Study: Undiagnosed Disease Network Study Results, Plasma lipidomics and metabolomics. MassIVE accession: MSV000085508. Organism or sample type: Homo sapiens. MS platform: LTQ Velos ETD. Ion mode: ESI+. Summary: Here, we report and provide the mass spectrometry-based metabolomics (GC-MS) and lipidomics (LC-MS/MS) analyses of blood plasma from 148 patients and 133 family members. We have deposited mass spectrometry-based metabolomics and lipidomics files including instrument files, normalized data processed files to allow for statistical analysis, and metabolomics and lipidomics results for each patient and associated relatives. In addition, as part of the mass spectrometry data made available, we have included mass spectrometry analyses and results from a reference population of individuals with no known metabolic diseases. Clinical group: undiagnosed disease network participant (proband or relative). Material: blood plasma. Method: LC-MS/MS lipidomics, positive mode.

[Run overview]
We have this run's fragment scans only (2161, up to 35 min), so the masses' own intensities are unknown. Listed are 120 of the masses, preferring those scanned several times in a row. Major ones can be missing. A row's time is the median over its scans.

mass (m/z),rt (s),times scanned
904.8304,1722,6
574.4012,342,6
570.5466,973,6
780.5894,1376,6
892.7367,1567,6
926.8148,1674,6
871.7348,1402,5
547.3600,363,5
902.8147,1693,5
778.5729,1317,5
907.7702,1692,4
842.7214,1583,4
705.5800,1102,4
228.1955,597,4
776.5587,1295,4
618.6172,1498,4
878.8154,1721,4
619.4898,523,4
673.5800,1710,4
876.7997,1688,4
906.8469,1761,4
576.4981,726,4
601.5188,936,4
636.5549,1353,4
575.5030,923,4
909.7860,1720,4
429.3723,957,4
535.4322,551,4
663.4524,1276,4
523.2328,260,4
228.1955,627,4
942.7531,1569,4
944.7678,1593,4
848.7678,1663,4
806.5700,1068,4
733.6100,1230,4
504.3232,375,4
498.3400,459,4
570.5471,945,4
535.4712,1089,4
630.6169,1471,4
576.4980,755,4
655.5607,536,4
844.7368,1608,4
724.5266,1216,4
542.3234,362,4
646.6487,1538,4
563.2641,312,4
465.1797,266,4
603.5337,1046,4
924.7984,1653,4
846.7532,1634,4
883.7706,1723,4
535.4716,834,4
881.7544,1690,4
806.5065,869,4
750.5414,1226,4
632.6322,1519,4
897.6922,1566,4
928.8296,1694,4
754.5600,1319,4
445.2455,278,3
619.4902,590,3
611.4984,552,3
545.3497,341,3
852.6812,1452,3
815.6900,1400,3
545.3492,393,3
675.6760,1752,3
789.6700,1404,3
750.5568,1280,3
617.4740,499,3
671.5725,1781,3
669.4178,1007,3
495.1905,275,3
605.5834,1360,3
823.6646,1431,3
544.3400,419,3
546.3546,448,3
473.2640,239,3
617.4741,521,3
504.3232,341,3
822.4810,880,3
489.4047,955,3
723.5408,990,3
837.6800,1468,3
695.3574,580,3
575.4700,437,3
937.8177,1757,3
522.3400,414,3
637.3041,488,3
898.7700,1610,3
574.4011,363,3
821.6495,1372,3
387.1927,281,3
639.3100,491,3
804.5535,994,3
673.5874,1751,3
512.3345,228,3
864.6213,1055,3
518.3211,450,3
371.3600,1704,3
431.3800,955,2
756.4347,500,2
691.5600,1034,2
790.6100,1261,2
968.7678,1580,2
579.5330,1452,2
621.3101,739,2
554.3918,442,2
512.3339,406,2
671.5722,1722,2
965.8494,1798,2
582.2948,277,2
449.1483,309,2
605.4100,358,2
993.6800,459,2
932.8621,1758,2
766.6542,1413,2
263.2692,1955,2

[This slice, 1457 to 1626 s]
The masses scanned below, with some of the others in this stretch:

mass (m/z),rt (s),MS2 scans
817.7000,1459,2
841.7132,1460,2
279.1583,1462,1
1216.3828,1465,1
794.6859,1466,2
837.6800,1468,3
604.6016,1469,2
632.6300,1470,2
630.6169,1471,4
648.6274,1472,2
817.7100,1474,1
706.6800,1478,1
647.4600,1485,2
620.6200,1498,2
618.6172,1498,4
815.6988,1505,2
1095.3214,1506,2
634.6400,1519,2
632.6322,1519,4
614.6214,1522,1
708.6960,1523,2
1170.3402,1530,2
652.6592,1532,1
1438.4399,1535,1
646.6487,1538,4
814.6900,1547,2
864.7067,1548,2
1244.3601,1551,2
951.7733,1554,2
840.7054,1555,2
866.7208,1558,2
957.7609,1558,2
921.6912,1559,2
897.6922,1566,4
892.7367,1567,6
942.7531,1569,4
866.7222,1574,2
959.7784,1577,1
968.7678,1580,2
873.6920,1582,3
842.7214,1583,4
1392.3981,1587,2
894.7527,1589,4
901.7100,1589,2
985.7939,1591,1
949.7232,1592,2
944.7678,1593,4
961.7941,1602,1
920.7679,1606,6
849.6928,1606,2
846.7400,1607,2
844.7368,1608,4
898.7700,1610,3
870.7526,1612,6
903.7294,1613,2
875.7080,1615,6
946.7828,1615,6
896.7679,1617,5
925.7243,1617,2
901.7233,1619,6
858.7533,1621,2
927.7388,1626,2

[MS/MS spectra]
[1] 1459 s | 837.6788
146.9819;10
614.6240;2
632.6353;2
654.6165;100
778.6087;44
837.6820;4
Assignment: Likely the lipid SM 42:1;O2 (C47H95N2O6P, [M+Na]+).
Annotated peaks:
- 837.6820: C47H95N2NaO6P+ (precursor)
- 778.6087: C44H86NNaO6P+
- 146.9819: C2H5NaO4P+

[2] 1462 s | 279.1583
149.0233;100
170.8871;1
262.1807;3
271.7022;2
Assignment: Likely formula C16H22O4 ([M+H]+, ion C16H23O4+).
Candidates for C16H22O4 [M+H]+, with the chance of each:
- Dibutyl phthalate, CCCCOC(=O)c1ccccc1C(=O)OCCCC: 0.27
- Diisobutyl phthalate, CC(C)COC(=O)c1ccccc1C(=O)OCC(C)C: 0.07
- Octyl hydrogen phthalate, CCCCCCCCOC(=O)c1ccccc1C(=O)O: 0.06
- not listed: 0.60
Annotated peaks:
- 149.0233: C8H5O3+

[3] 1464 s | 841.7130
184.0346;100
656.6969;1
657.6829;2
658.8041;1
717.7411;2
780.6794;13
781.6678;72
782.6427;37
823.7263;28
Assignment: Best ion formula, uncertain: C49H98N2O6P+. This scan alone may not settle the call. Much of the strong signal is not assigned to this ion.

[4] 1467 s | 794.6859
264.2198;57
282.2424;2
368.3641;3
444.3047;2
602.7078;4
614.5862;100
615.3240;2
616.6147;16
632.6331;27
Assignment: Likely formula C48H93NO8 ([M+H-H2O]+, ion C48H92NO7+). This scan alone may not settle the call.
Annotated peaks:
- 632.6331: C42H82NO2+
- 614.5862: C41H76NO2+

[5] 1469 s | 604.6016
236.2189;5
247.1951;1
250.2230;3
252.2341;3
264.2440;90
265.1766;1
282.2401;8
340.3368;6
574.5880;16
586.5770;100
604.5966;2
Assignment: Ion formula C40H78NO2+; adduct and structure open. This scan alone may not settle the call.

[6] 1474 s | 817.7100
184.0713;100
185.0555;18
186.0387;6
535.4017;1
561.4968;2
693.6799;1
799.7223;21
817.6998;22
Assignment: Best ion formula, uncertain: C47H98N2O6P+. This scan alone may not settle the call.

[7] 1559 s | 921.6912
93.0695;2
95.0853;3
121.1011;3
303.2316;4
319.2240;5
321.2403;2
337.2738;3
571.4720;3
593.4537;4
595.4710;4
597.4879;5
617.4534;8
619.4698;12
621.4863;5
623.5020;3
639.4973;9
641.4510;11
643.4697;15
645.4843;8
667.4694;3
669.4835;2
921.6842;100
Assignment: Small ions: 121.1011 C9H13+, 95.0853 C7H11+, 93.0695 C7H9+.

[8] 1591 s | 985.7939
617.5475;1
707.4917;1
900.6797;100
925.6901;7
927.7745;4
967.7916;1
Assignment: Best ion formula, uncertain: C63H105N2O6+. Another ion of the same compound would help confirm this. Much of the strong signal is not assigned to this ion.

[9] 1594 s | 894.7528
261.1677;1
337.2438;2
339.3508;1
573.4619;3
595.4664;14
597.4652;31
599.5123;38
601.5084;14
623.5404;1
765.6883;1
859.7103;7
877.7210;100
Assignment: Ion formula C57H100NO6+; adduct and structure open.

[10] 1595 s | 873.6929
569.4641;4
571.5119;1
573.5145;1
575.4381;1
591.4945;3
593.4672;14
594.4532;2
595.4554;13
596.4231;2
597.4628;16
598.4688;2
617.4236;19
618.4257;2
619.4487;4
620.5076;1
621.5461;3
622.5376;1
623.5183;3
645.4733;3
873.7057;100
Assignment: Ion formula C55H94NaO6+; adduct and structure open. This scan alone may not settle the call.

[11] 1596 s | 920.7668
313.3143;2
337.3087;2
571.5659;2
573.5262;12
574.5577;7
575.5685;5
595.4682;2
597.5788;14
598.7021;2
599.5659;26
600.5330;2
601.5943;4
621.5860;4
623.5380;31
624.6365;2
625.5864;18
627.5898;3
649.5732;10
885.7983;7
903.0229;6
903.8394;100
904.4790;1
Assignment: Best ion formula, uncertain: C59H102NO6+.

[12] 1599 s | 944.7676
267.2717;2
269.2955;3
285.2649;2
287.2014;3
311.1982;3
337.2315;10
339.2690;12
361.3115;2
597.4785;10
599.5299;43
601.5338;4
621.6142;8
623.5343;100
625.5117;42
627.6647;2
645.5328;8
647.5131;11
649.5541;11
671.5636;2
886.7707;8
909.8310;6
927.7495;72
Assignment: Best ion formula, uncertain: C61H102NO6+. This scan alone may not settle the call.

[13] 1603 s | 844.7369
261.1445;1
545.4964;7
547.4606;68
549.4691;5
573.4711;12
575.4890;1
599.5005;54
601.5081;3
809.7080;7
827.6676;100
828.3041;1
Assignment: Ion formula C53H98NO6+; adduct and structure open.

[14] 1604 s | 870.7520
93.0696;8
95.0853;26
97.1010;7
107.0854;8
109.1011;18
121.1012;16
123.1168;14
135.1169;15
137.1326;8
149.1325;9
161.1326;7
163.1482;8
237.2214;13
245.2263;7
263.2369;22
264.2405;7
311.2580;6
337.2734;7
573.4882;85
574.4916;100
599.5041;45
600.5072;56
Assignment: Level 3: TG 52:5 | C55H96O6 | [M+NH4]+. Only the total of carbons and double bonds is known.
Annotated peaks:
- 599.5041: C39H67O4+
- 573.4882: C37H65O4+
- 337.2734: C21H37O3+
- 311.2580: C19H35O3+
- 263.2369: C18H31O+
- 245.2263: C18H29+
- 237.2214: C16H29O+
- 163.1482: C12H19+
- 161.1326: C12H17+
- 149.1325: C11H17+
- 137.1326: C10H17+
- 135.1169: C10H15+
- 123.1168: C9H15+
- 121.1012: C9H13+
- 109.1011: C8H13+
- 107.0854: C8H11+
- 97.1010: C7H13+
- 95.0853: C7H11+
- 93.0696: C7H9+

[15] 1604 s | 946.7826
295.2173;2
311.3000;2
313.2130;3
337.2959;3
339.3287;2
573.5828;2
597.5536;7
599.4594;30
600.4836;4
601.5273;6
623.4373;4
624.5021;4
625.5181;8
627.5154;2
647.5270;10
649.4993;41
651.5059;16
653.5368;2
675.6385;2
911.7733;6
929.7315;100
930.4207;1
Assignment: Best ion formula, uncertain: C61H104NO6+. Much of the strong signal is not assigned to this ion.

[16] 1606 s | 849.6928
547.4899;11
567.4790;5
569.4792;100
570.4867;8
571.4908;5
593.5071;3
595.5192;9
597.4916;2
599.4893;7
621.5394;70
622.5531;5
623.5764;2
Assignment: Best ion formula, uncertain: C53H94NaO6+.
Annotated peaks:
- 571.4908: C34H67O6+
- 569.4792: C34H65O6+
- 567.4790: C38H63O3+

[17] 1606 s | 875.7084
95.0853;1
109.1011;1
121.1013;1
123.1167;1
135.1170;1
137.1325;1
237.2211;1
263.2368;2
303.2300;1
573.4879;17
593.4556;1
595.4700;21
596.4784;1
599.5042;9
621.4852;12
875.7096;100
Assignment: Comes out with scan 14, and together they fit one molecule, C55H96O6, as [M+NH4]+ there and [M+Na]+ here. So this ion is probably C55H96NaO6+.
Annotated peaks:
- 875.7096: C55H96NaO6+ (precursor)
- 599.5042: C39H67O4+
- 573.4879: C37H65O4+
- 303.2300: C18H32NaO2+
- 263.2368: C18H31O+
- 237.2211: C16H29O+
- 95.0853: C7H11+

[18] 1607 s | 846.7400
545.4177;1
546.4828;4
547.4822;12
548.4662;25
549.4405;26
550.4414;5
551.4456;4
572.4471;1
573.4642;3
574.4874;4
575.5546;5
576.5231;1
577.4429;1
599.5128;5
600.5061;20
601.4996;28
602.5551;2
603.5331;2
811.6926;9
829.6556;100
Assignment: Best ion formula, uncertain: C53H98NO6+. The selected precursor is its M+2 isotope peak.

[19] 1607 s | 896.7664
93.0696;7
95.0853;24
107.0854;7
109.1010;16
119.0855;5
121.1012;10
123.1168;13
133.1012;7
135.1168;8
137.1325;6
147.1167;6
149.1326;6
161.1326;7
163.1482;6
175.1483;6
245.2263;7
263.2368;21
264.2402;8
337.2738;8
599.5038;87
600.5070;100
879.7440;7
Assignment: Level 3: TG 54:6 | C57H98O6 | [M+NH4]+.
Annotated peaks:
- 879.7440: C57H99O6+
- 599.5038: C39H67O4+
- 337.2738: C21H37O3+
- 263.2368: C18H31O+
- 245.2263: C18H29+
- 175.1483: C13H19+
- 163.1482: C12H19+
- 161.1326: C12H17+
- 149.1326: C11H17+
- 147.1167: C11H15+
- 137.1325: C10H17+
- 135.1168: C10H15+
- 133.1012: C10H13+
- 123.1168: C9H15+
- 121.1012: C9H13+
- 119.0855: C9H11+
- 109.1010: C8H13+
- 107.0854: C8H11+
- 95.0853: C7H11+
- 93.0696: C7H9+

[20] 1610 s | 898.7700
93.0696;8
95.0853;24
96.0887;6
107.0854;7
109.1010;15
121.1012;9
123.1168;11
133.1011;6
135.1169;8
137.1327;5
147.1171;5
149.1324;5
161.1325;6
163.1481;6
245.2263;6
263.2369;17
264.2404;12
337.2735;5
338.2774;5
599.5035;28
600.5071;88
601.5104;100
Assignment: Small ions: 163.1481 C12H19+, 161.1325 C12H17+, 149.1324 C11H17+, 147.1171 C11H15+, 137.1327 C10H17+, 135.1169 C10H15+, 133.1011 C10H13+, 123.1168 C9H15+, 121.1012 C9H13+, 109.1010 C8H13+, 107.0854 C8H11+, 95.0853 C7H11+, 93.0696 C7H9+.

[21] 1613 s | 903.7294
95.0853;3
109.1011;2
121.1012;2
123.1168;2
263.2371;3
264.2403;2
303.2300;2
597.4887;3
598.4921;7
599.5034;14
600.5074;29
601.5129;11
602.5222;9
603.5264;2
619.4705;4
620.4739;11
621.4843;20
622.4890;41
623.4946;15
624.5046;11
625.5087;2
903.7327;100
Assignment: Small ions: 121.1012 C9H13+, 109.1011 C8H13+, 95.0853 C7H11+.

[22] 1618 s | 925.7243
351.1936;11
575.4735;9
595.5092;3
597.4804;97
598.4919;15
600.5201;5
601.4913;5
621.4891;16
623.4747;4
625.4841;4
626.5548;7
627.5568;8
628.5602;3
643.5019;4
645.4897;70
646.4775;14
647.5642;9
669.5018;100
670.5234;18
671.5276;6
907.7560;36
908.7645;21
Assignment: Best ion formula, uncertain: C59H98NaO6+. This scan alone may not settle the call.

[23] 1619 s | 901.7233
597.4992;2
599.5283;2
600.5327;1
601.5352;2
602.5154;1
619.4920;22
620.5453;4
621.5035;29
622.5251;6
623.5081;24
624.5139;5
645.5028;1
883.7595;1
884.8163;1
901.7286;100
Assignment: Elutes with scan 19, and together they fit one molecule, C57H98O6, as [M+NH4]+ there and [M+Na]+ here. That would make the ion C57H98NaO6+.
Annotated peaks:
- 901.7286: C57H98NaO6+ (precursor)
- 621.5035: C36H70NaO6+
- 601.5352: C43H69O+
- 597.4992: C41H66NaO+

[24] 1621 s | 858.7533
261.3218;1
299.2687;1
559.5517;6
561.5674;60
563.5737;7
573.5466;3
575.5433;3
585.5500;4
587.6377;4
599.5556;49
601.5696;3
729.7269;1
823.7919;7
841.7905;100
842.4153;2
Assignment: Ion formula C54H100NO6+; adduct and structure open. This scan alone may not settle the call.

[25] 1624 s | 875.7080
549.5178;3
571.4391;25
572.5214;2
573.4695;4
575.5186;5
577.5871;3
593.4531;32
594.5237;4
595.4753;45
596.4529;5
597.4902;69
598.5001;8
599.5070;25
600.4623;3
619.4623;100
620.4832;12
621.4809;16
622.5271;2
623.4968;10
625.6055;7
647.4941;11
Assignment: This mass peaks at the same time as that of scan 14, and together they fit one molecule, C55H96O6, as [M+NH4]+ there and [M+Na]+ here. The ion is then C55H96NaO6+.

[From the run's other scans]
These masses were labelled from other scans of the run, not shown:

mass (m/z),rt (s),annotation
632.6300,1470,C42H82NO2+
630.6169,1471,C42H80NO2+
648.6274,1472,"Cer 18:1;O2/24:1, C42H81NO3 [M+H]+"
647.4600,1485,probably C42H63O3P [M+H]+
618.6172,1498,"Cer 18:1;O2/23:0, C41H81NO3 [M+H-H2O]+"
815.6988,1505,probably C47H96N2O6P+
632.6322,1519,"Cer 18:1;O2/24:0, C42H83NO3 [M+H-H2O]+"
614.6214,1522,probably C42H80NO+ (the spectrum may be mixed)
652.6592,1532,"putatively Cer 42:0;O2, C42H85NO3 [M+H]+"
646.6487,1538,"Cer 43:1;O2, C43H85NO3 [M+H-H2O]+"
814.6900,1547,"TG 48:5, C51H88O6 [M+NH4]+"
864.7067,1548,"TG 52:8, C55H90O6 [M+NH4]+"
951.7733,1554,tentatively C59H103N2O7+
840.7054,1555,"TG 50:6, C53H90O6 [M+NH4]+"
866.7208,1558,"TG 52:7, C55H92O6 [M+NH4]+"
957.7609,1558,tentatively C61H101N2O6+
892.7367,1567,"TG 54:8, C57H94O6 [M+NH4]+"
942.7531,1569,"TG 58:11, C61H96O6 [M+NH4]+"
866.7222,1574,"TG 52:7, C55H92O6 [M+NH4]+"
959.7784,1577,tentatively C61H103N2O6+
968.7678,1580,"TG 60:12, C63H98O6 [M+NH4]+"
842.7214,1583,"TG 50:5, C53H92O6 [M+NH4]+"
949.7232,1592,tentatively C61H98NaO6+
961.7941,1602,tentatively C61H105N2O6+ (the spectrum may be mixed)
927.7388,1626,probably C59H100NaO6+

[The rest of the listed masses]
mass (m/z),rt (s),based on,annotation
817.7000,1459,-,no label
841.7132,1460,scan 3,tentatively C49H98N2O6P+ (the spectrum may be mixed)
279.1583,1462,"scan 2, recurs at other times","probably C16H22O4 [M+H]+ (perhaps background, or a peak's tail)"
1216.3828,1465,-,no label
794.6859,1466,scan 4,probably C48H93NO8 [M+H-H2O]+
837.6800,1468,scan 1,"likely SM 42:1;O2, C47H95N2O6P [M+Na]+"
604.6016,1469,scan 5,probably C40H78NO2+
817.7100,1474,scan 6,tentatively C47H98N2O6P+
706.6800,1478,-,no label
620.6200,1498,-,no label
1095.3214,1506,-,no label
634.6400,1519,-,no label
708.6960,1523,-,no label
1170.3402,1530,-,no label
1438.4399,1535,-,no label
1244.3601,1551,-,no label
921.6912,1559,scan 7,no label
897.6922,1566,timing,probably [M+Na]+ of the molecule that gives 892.7367 (TG 54:8)
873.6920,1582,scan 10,probably C55H94NaO6+
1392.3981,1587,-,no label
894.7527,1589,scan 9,probably C57H100NO6+
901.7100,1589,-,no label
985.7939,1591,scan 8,tentatively C63H105N2O6+ (the spectrum may be mixed)
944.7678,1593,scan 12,tentatively C61H102NO6+
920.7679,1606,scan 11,tentatively C59H102NO6+
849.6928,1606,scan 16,tentatively C53H94NaO6+
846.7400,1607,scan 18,perhaps an isotope peak of C53H98NO6+
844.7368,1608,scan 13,probably C53H98NO6+
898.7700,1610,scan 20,no label
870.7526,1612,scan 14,"TG 52:5, C55H96O6 [M+NH4]+"
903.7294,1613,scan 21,no label
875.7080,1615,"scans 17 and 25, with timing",probably [M+Na]+ of the molecule that gives 870.7526 (TG 52:5)
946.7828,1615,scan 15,tentatively C61H104NO6+ (the spectrum may be mixed)
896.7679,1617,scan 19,"TG 54:6, C57H98O6 [M+NH4]+"
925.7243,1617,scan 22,tentatively C59H98NaO6+
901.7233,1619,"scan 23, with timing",probably [M+Na]+ of the molecule that gives 896.7679 (TG 54:6)
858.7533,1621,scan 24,probably C54H100NO6+

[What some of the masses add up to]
- At 1567 s, 2 masses probably come from one molecule, TG 54:8 (C57H94O6): 892.7367 [M+NH4]+ and 897.6922 [M+Na]+.
- At 1612 s, 2 masses probably come from one molecule, TG 52:5 (C55H96O6): 870.7526 [M+NH4]+ and 875.7080 [M+Na]+.
- At 1617 s, 2 masses probably come from one molecule, TG 54:6 (C57H98O6): 896.7679 [M+NH4]+ and 901.7233 [M+Na]+.